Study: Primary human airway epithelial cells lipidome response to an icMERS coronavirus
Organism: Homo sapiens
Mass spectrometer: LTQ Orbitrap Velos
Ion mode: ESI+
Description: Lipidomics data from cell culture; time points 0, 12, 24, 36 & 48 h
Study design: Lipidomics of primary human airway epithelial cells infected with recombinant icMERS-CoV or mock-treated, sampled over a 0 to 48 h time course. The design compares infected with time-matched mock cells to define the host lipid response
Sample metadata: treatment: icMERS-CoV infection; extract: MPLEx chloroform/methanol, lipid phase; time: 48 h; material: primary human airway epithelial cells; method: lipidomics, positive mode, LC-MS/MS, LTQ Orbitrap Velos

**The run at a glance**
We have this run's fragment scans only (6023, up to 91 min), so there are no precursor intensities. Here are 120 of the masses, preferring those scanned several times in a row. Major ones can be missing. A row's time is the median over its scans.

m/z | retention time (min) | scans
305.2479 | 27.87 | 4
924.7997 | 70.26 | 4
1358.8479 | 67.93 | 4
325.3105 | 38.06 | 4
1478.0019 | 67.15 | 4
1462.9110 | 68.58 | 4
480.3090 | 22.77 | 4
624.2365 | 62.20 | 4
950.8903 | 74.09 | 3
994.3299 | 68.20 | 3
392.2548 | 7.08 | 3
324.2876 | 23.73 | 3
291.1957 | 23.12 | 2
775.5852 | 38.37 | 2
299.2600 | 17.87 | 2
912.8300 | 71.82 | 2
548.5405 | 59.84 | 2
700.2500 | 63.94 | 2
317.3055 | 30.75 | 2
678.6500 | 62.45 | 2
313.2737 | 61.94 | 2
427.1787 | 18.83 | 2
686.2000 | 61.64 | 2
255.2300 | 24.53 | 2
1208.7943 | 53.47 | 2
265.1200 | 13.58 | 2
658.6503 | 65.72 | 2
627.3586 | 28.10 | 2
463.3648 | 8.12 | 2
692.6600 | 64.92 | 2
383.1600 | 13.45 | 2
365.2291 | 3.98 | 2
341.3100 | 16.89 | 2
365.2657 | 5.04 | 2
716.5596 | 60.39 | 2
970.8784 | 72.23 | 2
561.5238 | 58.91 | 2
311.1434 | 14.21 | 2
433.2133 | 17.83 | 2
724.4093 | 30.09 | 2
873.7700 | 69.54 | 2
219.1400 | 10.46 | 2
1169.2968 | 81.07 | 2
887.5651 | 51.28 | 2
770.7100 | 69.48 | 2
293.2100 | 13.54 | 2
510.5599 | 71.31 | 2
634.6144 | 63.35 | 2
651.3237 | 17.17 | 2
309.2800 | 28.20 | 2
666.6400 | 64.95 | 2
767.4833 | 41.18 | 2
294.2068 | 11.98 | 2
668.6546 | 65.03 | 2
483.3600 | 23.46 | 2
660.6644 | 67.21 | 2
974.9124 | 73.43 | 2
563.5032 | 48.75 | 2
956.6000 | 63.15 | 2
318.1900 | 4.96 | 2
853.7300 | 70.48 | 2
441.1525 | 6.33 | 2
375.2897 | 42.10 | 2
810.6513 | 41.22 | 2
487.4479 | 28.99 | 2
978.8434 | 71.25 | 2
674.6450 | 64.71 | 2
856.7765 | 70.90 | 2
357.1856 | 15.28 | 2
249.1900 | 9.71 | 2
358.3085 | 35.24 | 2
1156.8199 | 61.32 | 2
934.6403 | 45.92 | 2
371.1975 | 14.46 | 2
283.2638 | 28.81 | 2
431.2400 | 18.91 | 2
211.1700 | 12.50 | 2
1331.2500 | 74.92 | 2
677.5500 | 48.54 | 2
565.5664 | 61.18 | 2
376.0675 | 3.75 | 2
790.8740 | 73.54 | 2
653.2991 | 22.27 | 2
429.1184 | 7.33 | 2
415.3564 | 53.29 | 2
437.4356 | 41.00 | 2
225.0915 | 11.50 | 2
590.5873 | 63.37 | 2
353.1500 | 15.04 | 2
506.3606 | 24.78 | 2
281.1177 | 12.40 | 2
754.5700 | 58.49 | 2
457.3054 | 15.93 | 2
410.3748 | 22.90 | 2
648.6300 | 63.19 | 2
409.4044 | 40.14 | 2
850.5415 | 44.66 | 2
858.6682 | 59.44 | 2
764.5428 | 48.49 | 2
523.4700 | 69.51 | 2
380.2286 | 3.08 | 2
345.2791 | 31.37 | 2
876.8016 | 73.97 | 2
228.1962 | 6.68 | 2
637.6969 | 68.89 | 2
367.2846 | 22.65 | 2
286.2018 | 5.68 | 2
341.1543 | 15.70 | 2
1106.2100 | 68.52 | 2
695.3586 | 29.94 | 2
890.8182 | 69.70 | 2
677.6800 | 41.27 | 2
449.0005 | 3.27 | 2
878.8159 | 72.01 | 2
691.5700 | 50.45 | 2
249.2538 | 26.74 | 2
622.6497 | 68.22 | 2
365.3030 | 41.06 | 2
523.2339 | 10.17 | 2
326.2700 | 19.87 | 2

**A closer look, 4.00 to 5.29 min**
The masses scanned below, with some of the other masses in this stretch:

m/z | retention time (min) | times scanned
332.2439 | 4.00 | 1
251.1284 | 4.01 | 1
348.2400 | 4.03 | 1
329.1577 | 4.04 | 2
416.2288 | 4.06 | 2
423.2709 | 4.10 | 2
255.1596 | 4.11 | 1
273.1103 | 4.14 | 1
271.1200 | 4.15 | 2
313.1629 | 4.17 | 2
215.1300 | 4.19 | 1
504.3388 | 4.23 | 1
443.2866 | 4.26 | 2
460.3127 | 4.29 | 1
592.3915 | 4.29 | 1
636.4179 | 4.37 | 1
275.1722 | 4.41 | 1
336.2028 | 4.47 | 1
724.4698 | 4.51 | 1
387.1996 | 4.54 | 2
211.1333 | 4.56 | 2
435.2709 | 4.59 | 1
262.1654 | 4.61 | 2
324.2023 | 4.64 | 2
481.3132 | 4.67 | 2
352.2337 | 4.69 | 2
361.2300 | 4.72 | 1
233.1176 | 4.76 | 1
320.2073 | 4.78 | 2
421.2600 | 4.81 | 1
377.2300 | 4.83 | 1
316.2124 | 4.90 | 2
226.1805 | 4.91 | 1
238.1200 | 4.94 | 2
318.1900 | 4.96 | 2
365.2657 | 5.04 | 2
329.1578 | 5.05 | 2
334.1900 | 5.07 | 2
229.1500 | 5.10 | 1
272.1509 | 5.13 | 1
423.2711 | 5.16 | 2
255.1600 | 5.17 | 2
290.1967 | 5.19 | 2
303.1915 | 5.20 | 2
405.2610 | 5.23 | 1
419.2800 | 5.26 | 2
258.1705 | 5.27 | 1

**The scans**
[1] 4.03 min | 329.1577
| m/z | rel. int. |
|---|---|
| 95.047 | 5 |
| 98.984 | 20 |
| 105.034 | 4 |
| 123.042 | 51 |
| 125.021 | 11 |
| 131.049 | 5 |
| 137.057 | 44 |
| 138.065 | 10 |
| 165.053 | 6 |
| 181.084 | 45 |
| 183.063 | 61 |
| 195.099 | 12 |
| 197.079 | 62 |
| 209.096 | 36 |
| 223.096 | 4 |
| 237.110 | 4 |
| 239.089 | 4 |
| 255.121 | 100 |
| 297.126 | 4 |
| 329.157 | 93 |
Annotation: Ion C14H26NaO7+, likely [M+Na]+ of C14H26O7; structure open.
Fragment ions: 95.047: C4H8NaO+ | 123.042: C5H8NaO2+ | 125.021: C4H6NaO3+ | 131.049: C9H7O+ | 137.057: C6H10NaO2+ | 165.053: C7H10NaO3+ | 181.084: C8H14NaO3+ | 183.063: C7H12NaO4+ | 195.099: C9H16NaO3+ | 197.079: C8H14NaO4+ | 239.089: C10H16NaO5+ | 255.121: C11H20NaO5+ | 329.157: C14H26NaO7+ precursor

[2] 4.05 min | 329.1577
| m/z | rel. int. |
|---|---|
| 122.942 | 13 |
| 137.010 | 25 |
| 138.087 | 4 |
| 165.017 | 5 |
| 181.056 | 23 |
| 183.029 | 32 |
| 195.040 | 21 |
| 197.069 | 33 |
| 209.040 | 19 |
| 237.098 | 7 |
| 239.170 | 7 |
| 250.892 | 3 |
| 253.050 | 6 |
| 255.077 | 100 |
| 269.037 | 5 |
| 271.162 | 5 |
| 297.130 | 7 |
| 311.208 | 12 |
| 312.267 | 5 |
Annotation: Ion formula probably C14H26NaO7+. This scan alone may not settle the call. Much of the strong signal is not assigned to this ion.

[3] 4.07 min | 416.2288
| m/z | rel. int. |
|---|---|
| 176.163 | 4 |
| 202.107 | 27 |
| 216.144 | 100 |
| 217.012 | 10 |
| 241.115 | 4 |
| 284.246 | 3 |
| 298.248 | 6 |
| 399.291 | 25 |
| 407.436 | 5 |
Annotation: Ion formula C20H34NO8+; adduct and structure open. This scan alone may not settle the call. Much of the strong signal is not assigned to this ion.

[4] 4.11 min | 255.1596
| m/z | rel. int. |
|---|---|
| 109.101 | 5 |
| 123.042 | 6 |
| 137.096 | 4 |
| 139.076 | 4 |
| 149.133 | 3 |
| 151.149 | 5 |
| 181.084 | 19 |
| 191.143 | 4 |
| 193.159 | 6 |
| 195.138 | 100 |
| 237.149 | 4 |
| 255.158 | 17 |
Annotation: Ion C14H23O4+, likely [M+H]+ of C14H22O4; structure open.
Fragment ions: 109.101: C8H13+ | 137.096: C9H13O+ | 139.076: C8H11O2+ | 151.149: C11H19+ | 191.143: C13H19O+ | 193.159: C13H21O+ | 195.138: C12H19O2+ | 255.158: C14H23O4+ precursor

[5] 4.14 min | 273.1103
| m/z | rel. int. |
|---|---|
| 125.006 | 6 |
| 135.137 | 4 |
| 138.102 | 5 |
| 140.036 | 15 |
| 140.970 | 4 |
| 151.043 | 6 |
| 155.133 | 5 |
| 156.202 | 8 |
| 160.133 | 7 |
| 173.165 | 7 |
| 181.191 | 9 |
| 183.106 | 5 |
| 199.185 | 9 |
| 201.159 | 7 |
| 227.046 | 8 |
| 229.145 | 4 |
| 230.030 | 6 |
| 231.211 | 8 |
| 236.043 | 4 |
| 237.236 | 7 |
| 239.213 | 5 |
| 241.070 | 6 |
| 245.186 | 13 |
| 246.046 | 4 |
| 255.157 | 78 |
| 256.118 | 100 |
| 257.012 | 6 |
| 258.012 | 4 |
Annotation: Ion formula probably C14H18NaO4+. This ion alone may not settle the call. Much of the strong signal is not assigned to this ion.

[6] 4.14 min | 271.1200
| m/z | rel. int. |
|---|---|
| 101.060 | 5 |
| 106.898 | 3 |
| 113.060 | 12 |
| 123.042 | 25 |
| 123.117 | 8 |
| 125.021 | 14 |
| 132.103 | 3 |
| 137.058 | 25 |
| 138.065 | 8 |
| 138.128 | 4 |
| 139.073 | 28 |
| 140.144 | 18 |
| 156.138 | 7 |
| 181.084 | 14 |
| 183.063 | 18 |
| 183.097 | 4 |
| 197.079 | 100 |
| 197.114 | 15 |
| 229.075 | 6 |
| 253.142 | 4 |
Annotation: By mass alone: 140.144 C9H18N+, 123.117 C9H15+. Formula: undetermined. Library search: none.

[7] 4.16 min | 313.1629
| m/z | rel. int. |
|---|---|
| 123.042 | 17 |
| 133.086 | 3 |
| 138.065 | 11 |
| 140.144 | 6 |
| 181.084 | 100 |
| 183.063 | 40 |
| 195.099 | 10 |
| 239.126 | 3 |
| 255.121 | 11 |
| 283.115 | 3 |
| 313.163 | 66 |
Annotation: Ion C14H26NaO6+, likely [M+Na]+ of C14H26O6; structure open.
Fragment ions: 123.042: C5H8NaO2+ | 181.084: C8H14NaO3+ | 183.063: C7H12NaO4+ | 195.099: C9H16NaO3+ | 255.121: C11H20NaO5+ | 313.163: C14H26NaO6+ precursor

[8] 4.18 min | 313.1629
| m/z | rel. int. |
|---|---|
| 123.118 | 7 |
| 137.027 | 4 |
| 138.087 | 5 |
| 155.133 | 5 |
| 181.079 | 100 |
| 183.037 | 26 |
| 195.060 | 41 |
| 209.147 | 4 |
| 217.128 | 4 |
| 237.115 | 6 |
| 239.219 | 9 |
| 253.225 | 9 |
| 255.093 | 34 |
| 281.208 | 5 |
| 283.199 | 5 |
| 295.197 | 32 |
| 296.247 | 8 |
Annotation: Ion formula probably C14H26NaO6+. This scan alone may not settle the call. Much of the strong signal is not assigned to this ion.

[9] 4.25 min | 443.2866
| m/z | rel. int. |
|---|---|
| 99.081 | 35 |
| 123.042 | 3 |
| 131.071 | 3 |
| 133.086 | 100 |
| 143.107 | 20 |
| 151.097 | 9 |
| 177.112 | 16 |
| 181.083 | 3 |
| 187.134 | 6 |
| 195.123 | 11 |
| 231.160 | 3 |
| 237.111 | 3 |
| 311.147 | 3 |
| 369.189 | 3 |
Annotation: Ion C20H43O10+, likely [M+H]+ of C20H42O10; structure open. Likely class: Organooxygen compounds.
Ranked candidates for C20H42O10 [M+H]+: OCCOCCOCCOCCOCCCCOCCOCCOCCOCCO (19%) | other (81%)
Fragment ions: 99.081: C6H11O+ | 133.086: C6H13O3+ | 143.107: C8H15O2+ | 151.097: C6H15O4+ | 177.112: C8H17O4+ | 187.134: C10H19O3+ | 195.123: C8H19O5+

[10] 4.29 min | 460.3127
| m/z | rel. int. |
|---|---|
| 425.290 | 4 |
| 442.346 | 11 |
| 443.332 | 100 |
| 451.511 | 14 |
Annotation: Ion formula probably C20H46NO10+. This ion alone may not settle the call. Much of the strong signal is not assigned to this ion.

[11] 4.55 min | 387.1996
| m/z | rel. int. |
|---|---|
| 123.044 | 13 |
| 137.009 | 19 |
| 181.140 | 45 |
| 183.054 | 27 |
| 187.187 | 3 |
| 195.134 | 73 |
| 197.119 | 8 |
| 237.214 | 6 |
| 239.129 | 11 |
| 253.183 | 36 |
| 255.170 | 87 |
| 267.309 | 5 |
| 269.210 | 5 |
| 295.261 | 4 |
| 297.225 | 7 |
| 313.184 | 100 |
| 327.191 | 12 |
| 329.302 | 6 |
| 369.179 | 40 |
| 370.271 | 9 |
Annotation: Ion formula probably C17H32NaO8+. This scan alone may not settle the call.

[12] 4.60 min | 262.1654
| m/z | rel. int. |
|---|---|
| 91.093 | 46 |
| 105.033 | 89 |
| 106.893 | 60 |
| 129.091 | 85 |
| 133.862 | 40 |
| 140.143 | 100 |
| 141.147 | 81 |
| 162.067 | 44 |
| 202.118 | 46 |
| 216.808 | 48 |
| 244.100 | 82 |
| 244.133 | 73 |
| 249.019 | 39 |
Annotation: Ion formula probably C12H24NO5+. This spectrum alone may not be enough to confirm it.

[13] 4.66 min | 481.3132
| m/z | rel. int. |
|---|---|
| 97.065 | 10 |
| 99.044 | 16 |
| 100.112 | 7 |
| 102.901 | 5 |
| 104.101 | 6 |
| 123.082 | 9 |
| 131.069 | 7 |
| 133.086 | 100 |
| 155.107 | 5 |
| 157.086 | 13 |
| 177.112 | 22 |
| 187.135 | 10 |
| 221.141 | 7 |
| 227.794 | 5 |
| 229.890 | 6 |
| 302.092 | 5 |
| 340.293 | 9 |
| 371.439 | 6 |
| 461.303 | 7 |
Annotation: By mass alone: 100.112 C6H14N+, 99.044 C5H7O2+, 97.065 C6H9O+. Formula: undetermined. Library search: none.

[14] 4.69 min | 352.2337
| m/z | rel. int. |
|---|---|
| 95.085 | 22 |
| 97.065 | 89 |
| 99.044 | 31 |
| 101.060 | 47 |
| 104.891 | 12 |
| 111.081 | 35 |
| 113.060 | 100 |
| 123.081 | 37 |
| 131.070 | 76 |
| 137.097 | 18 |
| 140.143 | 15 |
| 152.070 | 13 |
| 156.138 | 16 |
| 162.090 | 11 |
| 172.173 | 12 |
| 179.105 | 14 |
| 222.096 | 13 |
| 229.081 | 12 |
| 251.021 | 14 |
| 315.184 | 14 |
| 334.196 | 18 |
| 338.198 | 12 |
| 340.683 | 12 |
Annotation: By mass alone: 137.097 C9H13O+, 111.081 C7H11O+, 99.044 C5H7O2+, 97.065 C6H9O+, 95.085 C7H11+. Ranked ion formulas (unconfirmed): C16H34NO7+ 0.39. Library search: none.

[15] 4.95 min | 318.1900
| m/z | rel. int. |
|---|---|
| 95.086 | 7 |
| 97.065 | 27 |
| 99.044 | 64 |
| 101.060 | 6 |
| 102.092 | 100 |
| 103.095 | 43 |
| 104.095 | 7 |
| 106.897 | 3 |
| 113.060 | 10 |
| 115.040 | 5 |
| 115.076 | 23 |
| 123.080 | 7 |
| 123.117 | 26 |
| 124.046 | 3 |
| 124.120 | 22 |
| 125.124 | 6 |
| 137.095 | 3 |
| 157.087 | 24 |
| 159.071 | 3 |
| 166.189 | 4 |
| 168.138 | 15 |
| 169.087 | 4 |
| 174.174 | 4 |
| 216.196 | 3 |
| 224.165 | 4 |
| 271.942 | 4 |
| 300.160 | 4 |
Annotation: Ion formula probably C15H28NO6+.
Fragment ions: 95.086: C7H11+ | 97.065: C6H9O+ | 99.044: C5H7O2+ | 101.060: C5H9O2+ | 113.060: C6H9O2+ | 115.040: C5H7O3+ | 115.076: C6H11O2+ | 123.080: C8H11O+ | 123.117: C9H15+ | 157.087: C8H13O3+ | 168.138: C10H18NO+ | 224.165: C13H22NO2+

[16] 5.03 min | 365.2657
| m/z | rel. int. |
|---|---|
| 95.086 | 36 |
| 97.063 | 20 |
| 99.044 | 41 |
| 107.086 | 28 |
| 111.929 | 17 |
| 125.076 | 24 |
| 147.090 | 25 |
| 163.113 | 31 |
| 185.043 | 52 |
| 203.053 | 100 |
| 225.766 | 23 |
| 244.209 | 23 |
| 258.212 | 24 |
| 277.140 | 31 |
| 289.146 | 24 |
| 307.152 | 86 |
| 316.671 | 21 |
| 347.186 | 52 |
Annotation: By mass alone: 107.086 C8H11+, 95.086 C7H11+. Formula: undetermined. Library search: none.

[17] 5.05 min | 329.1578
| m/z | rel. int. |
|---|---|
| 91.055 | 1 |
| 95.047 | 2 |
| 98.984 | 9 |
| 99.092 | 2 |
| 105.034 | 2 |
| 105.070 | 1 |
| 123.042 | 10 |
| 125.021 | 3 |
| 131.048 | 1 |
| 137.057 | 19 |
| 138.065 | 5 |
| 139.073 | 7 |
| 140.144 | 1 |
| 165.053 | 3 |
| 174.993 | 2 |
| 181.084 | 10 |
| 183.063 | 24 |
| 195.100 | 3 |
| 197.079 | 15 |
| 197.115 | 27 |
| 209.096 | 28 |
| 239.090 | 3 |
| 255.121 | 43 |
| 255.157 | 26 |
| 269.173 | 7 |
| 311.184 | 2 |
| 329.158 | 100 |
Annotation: Neutral losses: C2H2O3 to 255.157, C5H8O4 to 197.115. By mass alone: 99.092 C5H11N2+. Formula: undetermined. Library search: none.

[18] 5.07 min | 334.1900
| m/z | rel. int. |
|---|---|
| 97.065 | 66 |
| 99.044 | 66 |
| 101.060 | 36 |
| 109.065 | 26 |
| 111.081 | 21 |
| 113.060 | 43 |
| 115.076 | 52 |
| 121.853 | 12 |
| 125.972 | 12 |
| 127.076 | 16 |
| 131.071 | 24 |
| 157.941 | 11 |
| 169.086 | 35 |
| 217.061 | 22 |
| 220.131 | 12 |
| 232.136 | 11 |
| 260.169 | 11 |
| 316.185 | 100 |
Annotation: By mass alone: 131.071 C6H11O3+, 127.076 C7H11O2+, 115.076 C6H11O2+, 113.060 C6H9O2+, 111.081 C7H11O+, 109.065 C7H9O+, 97.065 C6H9O+. Formula: undetermined. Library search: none.

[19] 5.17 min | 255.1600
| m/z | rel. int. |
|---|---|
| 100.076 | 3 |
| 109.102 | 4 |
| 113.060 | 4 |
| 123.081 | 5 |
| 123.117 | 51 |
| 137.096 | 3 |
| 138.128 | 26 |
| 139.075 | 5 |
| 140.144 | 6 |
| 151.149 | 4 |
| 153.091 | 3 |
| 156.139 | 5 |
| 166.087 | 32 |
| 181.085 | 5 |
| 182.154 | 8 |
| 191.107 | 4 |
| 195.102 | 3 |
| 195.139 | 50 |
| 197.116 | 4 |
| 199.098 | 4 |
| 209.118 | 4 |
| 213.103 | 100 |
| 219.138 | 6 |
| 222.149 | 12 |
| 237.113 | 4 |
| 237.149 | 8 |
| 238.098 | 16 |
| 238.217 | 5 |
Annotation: Ion formula probably C14H23O4+.

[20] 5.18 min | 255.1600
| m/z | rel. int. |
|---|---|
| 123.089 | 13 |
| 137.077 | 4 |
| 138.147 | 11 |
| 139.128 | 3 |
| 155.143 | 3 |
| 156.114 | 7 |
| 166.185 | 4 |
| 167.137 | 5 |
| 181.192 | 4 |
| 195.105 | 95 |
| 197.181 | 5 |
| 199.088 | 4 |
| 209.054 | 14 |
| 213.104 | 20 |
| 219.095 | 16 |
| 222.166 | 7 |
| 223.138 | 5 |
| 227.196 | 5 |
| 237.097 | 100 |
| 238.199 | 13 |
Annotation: Ion formula probably C14H23O4+. This scan alone may not settle the call. Much of the strong signal is not assigned to this ion.

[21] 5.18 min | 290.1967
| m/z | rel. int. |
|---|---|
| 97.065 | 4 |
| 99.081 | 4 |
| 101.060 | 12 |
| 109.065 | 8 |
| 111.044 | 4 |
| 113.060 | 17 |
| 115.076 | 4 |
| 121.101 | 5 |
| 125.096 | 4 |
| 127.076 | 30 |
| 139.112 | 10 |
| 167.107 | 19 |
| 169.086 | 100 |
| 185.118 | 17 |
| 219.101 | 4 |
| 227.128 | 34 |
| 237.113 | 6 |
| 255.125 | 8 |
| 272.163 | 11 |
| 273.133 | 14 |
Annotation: Ion formula probably C14H28NO5+.

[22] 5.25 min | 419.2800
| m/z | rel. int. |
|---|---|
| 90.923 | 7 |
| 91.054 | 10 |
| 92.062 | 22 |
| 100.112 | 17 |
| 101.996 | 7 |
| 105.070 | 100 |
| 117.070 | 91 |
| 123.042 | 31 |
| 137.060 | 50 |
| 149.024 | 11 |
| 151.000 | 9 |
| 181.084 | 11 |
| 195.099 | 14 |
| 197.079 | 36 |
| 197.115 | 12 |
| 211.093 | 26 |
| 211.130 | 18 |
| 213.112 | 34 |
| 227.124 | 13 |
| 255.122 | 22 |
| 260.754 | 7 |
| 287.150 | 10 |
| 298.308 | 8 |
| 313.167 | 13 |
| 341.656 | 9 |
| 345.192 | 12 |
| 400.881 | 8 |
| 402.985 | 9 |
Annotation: Ion formula probably C25H39O5+.
Fragment ions: 91.054: C7H7+ | 92.062: C7H8+• | 105.070: C8H9+ | 117.070: C9H9+ | 137.060: C8H9O2+ | 149.024: C8H5O3+ | 213.112: C11H17O4+

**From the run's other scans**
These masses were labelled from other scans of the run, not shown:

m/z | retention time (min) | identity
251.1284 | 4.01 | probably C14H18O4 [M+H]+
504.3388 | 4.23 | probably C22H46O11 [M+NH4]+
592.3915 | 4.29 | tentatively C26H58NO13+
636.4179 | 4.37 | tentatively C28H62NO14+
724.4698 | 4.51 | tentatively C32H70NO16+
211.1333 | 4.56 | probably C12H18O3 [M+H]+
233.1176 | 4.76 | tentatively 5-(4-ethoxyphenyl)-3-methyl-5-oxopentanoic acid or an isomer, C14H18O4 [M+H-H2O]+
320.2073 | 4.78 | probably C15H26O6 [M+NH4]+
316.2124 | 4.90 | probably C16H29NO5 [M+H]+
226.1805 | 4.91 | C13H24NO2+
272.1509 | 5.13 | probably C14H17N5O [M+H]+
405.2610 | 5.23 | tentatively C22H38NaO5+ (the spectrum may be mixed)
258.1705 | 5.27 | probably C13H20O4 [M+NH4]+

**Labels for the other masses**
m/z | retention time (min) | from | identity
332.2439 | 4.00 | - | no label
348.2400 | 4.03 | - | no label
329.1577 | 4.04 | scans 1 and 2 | probably C14H26O7 [M+Na]+
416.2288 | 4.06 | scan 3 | probably C20H34NO8+ (the spectrum may be mixed)
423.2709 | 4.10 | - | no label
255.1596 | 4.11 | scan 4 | probably C14H22O4 [M+H]+
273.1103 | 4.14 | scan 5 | tentatively C14H18NaO4+ (the spectrum may be mixed)
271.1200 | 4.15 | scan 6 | no label
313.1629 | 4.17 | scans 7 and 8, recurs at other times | probably C14H26O6 [M+Na]+ (perhaps background, or a peak's tail)
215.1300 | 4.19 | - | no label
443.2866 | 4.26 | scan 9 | probably C20H42O10 [M+H]+
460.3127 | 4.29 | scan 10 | tentatively C20H46NO10+ (the spectrum may be mixed)
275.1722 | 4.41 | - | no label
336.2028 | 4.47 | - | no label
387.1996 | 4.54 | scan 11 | tentatively C17H32NaO8+
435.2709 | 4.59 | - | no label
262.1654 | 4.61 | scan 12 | tentatively C12H24NO5+
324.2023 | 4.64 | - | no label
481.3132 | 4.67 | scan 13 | no label
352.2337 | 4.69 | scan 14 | no label
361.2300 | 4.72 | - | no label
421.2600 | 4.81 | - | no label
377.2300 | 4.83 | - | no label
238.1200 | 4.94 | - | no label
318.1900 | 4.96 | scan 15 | tentatively C15H28NO6+
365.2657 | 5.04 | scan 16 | no label
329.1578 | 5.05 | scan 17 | no label
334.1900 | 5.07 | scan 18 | no label
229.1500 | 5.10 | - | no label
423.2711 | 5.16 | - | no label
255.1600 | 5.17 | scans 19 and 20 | tentatively C14H23O4+
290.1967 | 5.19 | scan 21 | tentatively C14H28NO5+
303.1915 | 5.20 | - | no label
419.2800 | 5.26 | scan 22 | tentatively C25H39O5+